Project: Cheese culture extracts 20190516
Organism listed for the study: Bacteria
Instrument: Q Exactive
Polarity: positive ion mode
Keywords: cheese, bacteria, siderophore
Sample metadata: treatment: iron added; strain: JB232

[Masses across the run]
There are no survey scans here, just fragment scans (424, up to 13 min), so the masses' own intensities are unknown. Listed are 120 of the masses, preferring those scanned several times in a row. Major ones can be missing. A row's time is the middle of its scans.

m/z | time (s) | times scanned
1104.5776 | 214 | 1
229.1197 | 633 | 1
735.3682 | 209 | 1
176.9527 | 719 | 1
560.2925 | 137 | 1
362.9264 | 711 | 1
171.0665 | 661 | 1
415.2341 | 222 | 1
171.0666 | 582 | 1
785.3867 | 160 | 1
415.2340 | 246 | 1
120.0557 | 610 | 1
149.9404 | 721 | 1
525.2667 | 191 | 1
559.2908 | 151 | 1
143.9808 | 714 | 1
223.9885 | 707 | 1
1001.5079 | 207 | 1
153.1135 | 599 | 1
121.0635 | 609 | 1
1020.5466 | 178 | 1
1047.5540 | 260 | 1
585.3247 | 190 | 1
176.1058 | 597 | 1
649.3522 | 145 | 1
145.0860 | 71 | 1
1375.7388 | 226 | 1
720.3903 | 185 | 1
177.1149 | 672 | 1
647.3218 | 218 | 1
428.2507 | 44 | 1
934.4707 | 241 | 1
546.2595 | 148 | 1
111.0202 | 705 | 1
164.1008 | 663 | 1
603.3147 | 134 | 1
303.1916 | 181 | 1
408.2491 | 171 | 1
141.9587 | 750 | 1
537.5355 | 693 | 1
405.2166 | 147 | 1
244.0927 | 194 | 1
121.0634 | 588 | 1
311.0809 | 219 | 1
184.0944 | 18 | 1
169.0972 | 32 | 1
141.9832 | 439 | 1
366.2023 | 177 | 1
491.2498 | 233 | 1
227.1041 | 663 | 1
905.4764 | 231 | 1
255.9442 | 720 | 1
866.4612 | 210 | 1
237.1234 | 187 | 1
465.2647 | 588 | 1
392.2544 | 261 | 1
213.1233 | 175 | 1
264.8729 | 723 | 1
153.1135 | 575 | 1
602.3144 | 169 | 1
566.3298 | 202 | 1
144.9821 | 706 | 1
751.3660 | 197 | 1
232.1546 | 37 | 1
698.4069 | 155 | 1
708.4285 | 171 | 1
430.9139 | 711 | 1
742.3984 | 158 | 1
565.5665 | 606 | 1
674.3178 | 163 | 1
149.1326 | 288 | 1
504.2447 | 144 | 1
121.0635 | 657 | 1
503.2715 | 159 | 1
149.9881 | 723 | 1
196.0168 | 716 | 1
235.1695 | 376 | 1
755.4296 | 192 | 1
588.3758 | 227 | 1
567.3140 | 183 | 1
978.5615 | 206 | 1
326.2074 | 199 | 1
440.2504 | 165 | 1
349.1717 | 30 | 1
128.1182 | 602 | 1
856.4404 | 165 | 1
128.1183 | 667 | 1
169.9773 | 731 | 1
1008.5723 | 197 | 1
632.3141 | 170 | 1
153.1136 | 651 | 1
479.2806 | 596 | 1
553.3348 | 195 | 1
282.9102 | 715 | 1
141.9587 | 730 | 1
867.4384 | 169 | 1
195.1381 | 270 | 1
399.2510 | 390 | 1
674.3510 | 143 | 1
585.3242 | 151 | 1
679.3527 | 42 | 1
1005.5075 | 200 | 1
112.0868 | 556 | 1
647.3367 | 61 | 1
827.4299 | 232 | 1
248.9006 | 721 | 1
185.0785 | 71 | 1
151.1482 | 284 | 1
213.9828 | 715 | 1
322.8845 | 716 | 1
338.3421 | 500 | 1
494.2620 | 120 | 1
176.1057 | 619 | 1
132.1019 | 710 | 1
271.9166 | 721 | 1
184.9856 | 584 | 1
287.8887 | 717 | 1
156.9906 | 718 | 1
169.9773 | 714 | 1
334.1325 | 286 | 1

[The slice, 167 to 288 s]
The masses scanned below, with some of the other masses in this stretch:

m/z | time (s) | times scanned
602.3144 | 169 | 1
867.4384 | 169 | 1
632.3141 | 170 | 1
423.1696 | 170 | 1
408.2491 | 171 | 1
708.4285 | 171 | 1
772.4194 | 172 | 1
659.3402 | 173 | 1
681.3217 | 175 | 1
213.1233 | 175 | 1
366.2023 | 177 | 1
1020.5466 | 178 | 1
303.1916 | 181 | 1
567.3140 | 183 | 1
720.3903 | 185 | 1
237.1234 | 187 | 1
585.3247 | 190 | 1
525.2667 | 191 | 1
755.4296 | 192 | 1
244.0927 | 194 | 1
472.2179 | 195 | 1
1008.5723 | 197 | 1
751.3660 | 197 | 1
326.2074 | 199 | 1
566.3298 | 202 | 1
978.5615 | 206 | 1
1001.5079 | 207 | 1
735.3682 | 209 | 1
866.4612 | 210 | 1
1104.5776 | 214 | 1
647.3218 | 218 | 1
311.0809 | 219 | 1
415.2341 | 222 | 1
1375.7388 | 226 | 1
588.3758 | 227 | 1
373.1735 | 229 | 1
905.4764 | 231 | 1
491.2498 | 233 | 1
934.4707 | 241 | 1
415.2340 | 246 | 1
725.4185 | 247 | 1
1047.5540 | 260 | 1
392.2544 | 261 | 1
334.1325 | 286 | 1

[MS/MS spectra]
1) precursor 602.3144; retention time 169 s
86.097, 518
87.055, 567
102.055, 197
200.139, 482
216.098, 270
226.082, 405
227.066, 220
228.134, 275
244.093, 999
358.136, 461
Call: Likely formula C25H43N7O10 ([M+H]+, ion C25H44N7O10+).
Peak formulas, by exact mass: 86.097 C5H12N+; 87.055 C3H7N2O+; 102.055 C4H8NO2+; 200.139 C9H18N3O2+; 216.098 C8H14N3O4+; 226.082 C9H12N3O4+; 227.066 C9H11N2O5+; 228.134 C10H18N3O3+; 244.093 C9H14N3O5+; 358.136 C13H20N5O7+

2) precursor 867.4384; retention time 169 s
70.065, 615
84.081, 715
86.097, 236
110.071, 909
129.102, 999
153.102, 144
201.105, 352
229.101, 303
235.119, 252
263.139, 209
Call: Likely formula C41H58N10O11 ([M+H]+, ion C41H59N10O11+).
Peak formulas, by exact mass: 70.065 C4H8N+; 84.081 C5H10N+; 86.097 C5H12N+; 110.071 C5H8N3+; 129.102 C6H13N2O+; 153.102 C8H13N2O+; 235.119 C11H15N4O2+; 263.139 C14H19N2O3+

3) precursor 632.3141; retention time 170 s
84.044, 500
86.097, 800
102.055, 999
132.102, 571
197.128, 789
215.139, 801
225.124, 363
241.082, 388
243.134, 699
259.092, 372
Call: Likely formula C27H45N5O12 ([M+H]+, ion C27H46N5O12+). Likely class: Carboxylic acids and derivatives.
Peak formulas, by exact mass: 84.044 C4H6NO+; 86.097 C5H12N+; 102.055 C4H8NO2+; 132.102 C6H14NO2+; 197.128 C10H17N2O2+; 215.139 C10H19N2O3+; 225.124 C11H17N2O3+; 241.082 C10H13N2O5+; 243.134 C11H19N2O4+; 259.092 C10H15N2O6+

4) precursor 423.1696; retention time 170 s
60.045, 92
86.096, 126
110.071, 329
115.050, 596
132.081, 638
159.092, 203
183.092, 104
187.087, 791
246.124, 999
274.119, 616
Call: Tentatively CSCCC(NC(=O)C(Cc1c[nH]c2ccccc12)NC(=O)C(N)CO)C(=O)O or a related isomer (C19H26N4O5S, [M+H]+).
Peak formulas, by exact mass: 60.045 C2H6NO+; 86.096 C5H12N+; 110.071 C5H8N3+; 115.050 C4H7N2O2+; 132.081 C9H10N+; 159.092 C10H11N2+; 187.087 C11H11N2O+; 246.124 C13H16N3O2+; 274.119 C14H16N3O3+
Ranked candidates for C19H26N4O5S [M+H]+: CSCCC(NC(=O)C(Cc1c[nH]c2ccccc12)NC(=O)C(N)CO)C(=O)O: 0.42; something else: 0.58

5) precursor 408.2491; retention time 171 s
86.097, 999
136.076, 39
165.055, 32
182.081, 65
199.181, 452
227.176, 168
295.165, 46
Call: Tentatively Ile-Ile-Tyr, CCC(C)C(N)C(=O)NC(C(=O)NC(Cc1ccc(O)cc1)C(=O)O)C(C)CC or a related isomer (C21H33N3O5, [M+H]+). Likely class: Polypeptides.
Peak formulas, by exact mass: 86.097 C5H12N+; 182.081 C9H12NO3+; 199.181 C11H23N2O+; 227.176 C12H23N2O2+; 295.165 C15H23N2O4+
Ranked candidates for C21H33N3O5 [M+H]+: Ile-Ile-Tyr, CCC(C)C(N)C(=O)NC(C(=O)NC(Cc1ccc(O)cc1)C(=O)O)C(C)CC: 0.14; Ile-Leu-Tyr, CCC(C)C(N)C(=O)NC(CC(C)C)C(=O)NC(Cc1ccc(O)cc1)C(=O)O: 0.08; Leu-Leu-Tyr, CC(C)CC(N)C(=O)NC(CC(C)C)C(=O)NC(Cc1ccc(O)cc1)C(=O)O: 0.06; Leu-Ile-Tyr, CCC(C)C(NC(=O)C(N)CC(C)C)C(=O)NC(Cc1ccc(O)cc1)C(=O)O: 0.06; something else: 0.66

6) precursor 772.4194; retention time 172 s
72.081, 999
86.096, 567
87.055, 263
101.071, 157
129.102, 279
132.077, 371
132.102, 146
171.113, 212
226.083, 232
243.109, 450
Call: Likely formula C33H57N9O12 ([M+H]+, ion C33H58N9O12+).
Peak formulas, by exact mass: 72.081 C4H10N+; 86.096 C5H12N+; 87.055 C3H7N2O+; 101.071 C4H9N2O+; 129.102 C6H13N2O+; 132.077 C4H10N3O2+; 132.102 C6H14NO2+; 171.113 C8H15N2O2+; 226.083 C9H12N3O4+

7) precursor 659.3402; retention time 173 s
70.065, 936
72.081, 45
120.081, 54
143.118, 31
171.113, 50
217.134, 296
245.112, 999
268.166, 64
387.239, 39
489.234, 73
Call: [M+H]+ of C32H46N6O9; probably CC(NC(=O)C(N)C(C)C)C(=O)N1CCCC1C(=O)NC(Cc1ccccc1)C(=O)N1CCCC1C(=O)NC(CCC(=O)O)C(=O)O or a near isomer.
Peak formulas, by exact mass: 70.065 C4H8N+; 72.081 C4H10N+; 120.081 C8H10N+; 171.113 C8H15N2O2+; 217.134 C13H17N2O+; 268.166 C13H22N3O3+; 489.234 C24H33N4O7+

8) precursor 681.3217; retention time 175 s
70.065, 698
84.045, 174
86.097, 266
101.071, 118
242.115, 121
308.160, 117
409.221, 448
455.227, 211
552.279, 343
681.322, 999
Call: Comes out with scan 7, and the two masses fit one molecule, C32H46N6O9, as [M+H]+ there and [M+Na]+ here. Tentatively CC(NC(=O)C(N)C(C)C)C(=O)N1CCCC1C(=O)NC(Cc1ccccc1)C(=O)N1CCCC1C(=O)NC(CCC(=O)O)C(=O)O or a related isomer (C32H46N6O9, [M+Na]+). This ion alone may not settle the call.
Peak formulas, by exact mass: 70.065 C4H8N+; 84.045 C4H6NO+; 86.097 C5H12N+; 101.071 C4H9N2O+; 242.115 C13H17NNaO2+; 552.279 C27H39N5NaO6+; 681.322 C32H46N6NaO9+ precursor

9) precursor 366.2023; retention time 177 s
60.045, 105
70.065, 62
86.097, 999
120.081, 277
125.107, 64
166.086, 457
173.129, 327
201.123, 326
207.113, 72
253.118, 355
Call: Likely formula C18H27N3O5 ([M+H]+, ion C18H28N3O5+).
Peak formulas, by exact mass: 60.045 C2H6NO+; 70.065 C4H8N+; 86.097 C5H12N+; 120.081 C8H10N+; 125.107 C7H13N2+; 166.086 C9H12NO2+; 173.129 C8H17N2O2+; 201.123 C9H17N2O3+; 207.113 C11H15N2O2+; 253.118 C12H17N2O4+
Ranked candidates for C18H27N3O5 [M+H]+: Ile-Ser-Phe, CCC(C)C(N)C(=O)NC(CO)C(=O)NC(Cc1ccccc1)C(=O)O: 0.50; Leu-Ser-Phe, CC(C)CC(N)C(=O)NC(CO)C(=O)NC(Cc1ccccc1)C(=O)O: 0.12; something else: 0.38

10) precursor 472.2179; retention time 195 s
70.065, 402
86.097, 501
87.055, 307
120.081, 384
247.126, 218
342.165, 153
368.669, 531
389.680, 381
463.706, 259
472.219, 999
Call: Small ions: 120.081 C8H10N+, 87.055 C3H7N2O+, 86.097 C5H12N+, 70.065 C4H8N+. Commonly read as 120.081 (phenylalanine immonium), 86.097 (leucine or isoleucine immonium), 70.065 (proline immonium), though other structures fit.

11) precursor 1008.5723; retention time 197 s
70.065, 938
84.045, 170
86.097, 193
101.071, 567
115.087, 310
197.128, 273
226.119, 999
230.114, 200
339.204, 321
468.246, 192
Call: Tentatively CCC(C)C(NC(=O)C(CCC(=O)O)NC(=O)C(CC(C)C)NC(=O)C(CCC(N)=O)NC(=O)C1CCCN1C(=O)C(N)C(C)C)C(=O)NC(C(=O)N1CCCC1C(=O)NC(CC(N)=O)C(=O)O)C(C)C or a related isomer (C46H77N11O14, [M+H]+).
Peak formulas, by exact mass: 70.065 C4H8N+; 84.045 C4H6NO+; 86.097 C5H12N+; 101.071 C4H9N2O+; 115.087 C5H11N2O+; 197.128 C10H17N2O2+; 226.119 C10H16N3O3+
Ranked candidates for C46H77N11O14 [M+H]+: CCC(C)C(NC(=O)C(CCC(=O)O)NC(=O)C(CC(C)C)NC(=O)C(CCC(N)=O)NC(=O)C1CCCN1C(=O)C(N)C(C)C)C(=O)NC(C(=O)N1CCCC1C(=O)NC(CC(N)=O)C(=O)O)C(C)C: 0.24; something else: 0.76

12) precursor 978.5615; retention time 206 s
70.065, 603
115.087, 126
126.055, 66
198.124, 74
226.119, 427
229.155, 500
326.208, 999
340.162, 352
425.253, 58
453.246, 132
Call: Tentative composition C45H76N11O13+.
Peak formulas, by exact mass: 70.065 C4H8N+; 115.087 C5H11N2O+; 126.055 C6H8NO2+; 198.124 C9H16N3O2+; 226.119 C10H16N3O3+; 229.155 C11H21N2O3+; 326.208 C16H28N3O4+; 340.162 C14H22N5O5+

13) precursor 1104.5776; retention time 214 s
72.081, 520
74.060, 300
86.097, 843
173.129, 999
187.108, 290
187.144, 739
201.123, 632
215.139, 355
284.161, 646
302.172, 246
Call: Small ions: 173.129 C8H17N2O2+, 86.097 C5H12N+, 74.060 C3H8NO+, 72.081 C4H10N+. Commonly read as 86.097 (leucine or isoleucine immonium), though other structures fit.

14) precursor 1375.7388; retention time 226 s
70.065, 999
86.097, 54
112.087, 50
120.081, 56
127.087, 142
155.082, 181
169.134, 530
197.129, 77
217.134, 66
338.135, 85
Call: Small ions: 169.134 C9H17N2O+, 155.082 C7H11N2O2+, 127.087 C6H11N2O+, 120.081 C8H10N+, 112.087 C5H10N3+, 86.097 C5H12N+, 70.065 C4H8N+. Commonly read as 70.065 (proline immonium), though other structures fit.

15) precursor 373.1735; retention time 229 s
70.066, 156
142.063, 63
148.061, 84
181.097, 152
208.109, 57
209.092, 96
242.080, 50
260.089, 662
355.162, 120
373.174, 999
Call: Likely formula C18H26N2O5 ([M+Na]+, ion C18H26N2NaO5+).
Peak formulas, by exact mass: 70.066 C4H8N+; 142.063 C8H9NNa+; 148.061 C5H10NO4+; 181.097 C9H13N2O2+; 209.092 C10H13N2O3+; 242.080 C12H13NNaO3+; 260.089 C12H15NNaO4+; 373.174 C18H26N2NaO5+ precursor

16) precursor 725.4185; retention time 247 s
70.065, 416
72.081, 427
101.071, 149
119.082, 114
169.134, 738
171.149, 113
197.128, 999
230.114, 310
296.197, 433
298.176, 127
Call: Likely formula C33H56N8O10 ([M+H]+, ion C33H57N8O10+).
Peak formulas, by exact mass: 70.065 C4H8N+; 72.081 C4H10N+; 101.071 C4H9N2O+; 119.082 C4H11N2O2+; 169.134 C9H17N2O+; 171.149 C9H19N2O+; 197.128 C10H17N2O2+; 230.114 C9H16N3O4+; 296.197 C15H26N3O3+; 298.176 C14H24N3O4+

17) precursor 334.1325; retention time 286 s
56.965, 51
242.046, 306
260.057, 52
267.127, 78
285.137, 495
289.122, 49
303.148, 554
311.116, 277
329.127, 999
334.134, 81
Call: Likely metal adduct ion.

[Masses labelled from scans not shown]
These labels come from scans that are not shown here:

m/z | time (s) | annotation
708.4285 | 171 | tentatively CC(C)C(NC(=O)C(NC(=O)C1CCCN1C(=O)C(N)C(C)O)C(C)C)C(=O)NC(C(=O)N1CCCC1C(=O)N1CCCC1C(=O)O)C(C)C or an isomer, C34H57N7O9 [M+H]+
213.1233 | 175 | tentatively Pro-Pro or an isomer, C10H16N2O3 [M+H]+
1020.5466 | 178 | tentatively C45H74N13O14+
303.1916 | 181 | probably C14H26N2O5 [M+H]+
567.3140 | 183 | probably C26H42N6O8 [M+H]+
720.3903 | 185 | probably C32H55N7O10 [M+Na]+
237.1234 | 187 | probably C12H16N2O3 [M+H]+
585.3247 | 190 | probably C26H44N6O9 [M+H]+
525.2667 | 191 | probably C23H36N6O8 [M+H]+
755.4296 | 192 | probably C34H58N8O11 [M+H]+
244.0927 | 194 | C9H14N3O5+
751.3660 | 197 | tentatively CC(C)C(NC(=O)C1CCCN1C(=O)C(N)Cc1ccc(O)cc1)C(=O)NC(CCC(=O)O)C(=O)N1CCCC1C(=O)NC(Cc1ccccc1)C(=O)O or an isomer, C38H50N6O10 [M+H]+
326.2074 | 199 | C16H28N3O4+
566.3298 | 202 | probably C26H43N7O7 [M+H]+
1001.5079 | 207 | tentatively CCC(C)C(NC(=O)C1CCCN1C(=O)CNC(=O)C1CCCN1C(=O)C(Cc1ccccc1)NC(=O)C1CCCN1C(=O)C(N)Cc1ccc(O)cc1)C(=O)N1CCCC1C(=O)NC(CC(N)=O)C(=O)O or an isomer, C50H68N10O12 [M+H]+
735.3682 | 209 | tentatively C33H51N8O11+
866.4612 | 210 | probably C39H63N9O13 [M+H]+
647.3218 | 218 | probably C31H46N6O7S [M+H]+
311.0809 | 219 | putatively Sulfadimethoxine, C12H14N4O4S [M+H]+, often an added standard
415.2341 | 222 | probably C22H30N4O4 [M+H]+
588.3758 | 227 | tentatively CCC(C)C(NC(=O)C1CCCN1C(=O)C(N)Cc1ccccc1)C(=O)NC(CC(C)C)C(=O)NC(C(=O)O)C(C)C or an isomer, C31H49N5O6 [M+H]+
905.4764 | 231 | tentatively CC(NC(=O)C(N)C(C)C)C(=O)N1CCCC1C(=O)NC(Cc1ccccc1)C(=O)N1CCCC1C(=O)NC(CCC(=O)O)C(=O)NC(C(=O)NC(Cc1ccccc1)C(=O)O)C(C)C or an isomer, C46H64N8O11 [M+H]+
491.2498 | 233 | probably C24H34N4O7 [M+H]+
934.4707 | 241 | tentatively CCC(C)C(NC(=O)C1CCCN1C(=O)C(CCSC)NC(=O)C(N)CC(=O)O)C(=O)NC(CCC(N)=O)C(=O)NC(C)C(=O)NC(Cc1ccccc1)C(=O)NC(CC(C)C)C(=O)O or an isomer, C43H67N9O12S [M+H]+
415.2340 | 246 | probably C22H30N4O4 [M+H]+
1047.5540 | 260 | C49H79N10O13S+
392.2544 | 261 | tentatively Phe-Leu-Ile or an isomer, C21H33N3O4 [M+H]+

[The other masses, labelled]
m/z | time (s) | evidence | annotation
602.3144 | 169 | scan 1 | probably C25H43N7O10 [M+H]+
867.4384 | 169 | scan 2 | probably C41H58N10O11 [M+H]+
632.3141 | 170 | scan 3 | probably C27H45N5O12 [M+H]+
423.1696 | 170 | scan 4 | tentatively CSCCC(NC(=O)C(Cc1c[nH]c2ccccc12)NC(=O)C(N)CO)C(=O)O or an isomer, C19H26N4O5S [M+H]+
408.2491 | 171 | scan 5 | tentatively Ile-Ile-Tyr or an isomer, C21H33N3O5 [M+H]+
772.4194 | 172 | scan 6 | probably C33H57N9O12 [M+H]+
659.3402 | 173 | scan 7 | likely CC(NC(=O)C(N)C(C)C)C(=O)N1CCCC1C(=O)NC(Cc1ccccc1)C(=O)N1CCCC1C(=O)NC(CCC(=O)O)C(=O)O or an isomer, C32H46N6O9 [M+H]+
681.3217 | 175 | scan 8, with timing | probably [M+Na]+ of the molecule that gives 659.3402 (C32H46N6O9)
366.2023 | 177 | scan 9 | probably C18H27N3O5 [M+H]+
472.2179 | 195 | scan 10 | not assigned
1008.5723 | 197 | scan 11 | tentatively CCC(C)C(NC(=O)C(CCC(=O)O)NC(=O)C(CC(C)C)NC(=O)C(CCC(N)=O)NC(=O)C1CCCN1C(=O)C(N)C(C)C)C(=O)NC(C(=O)N1CCCC1C(=O)NC(CC(N)=O)C(=O)O)C(C)C or an isomer, C46H77N11O14 [M+H]+
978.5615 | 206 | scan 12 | tentatively C45H76N11O13+
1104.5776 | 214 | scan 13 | not assigned
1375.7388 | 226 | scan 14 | not assigned
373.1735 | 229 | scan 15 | probably C18H26N2O5 [M+Na]+
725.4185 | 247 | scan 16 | probably C33H56N8O10 [M+H]+
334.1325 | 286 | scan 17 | probably a metal adduct ion

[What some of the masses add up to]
- At 173 s, 2 masses probably come from one molecule, likely CC(NC(=O)C(N)C(C)C)C(=O)N1CCCC1C(=O)NC(Cc1ccccc1)C(=O)N1CCCC1C(=O)NC(CCC(=O)O)C(=O)O or an isomer (C32H46N6O9): 659.3402 [M+H]+ and 681.3217 [M+Na]+.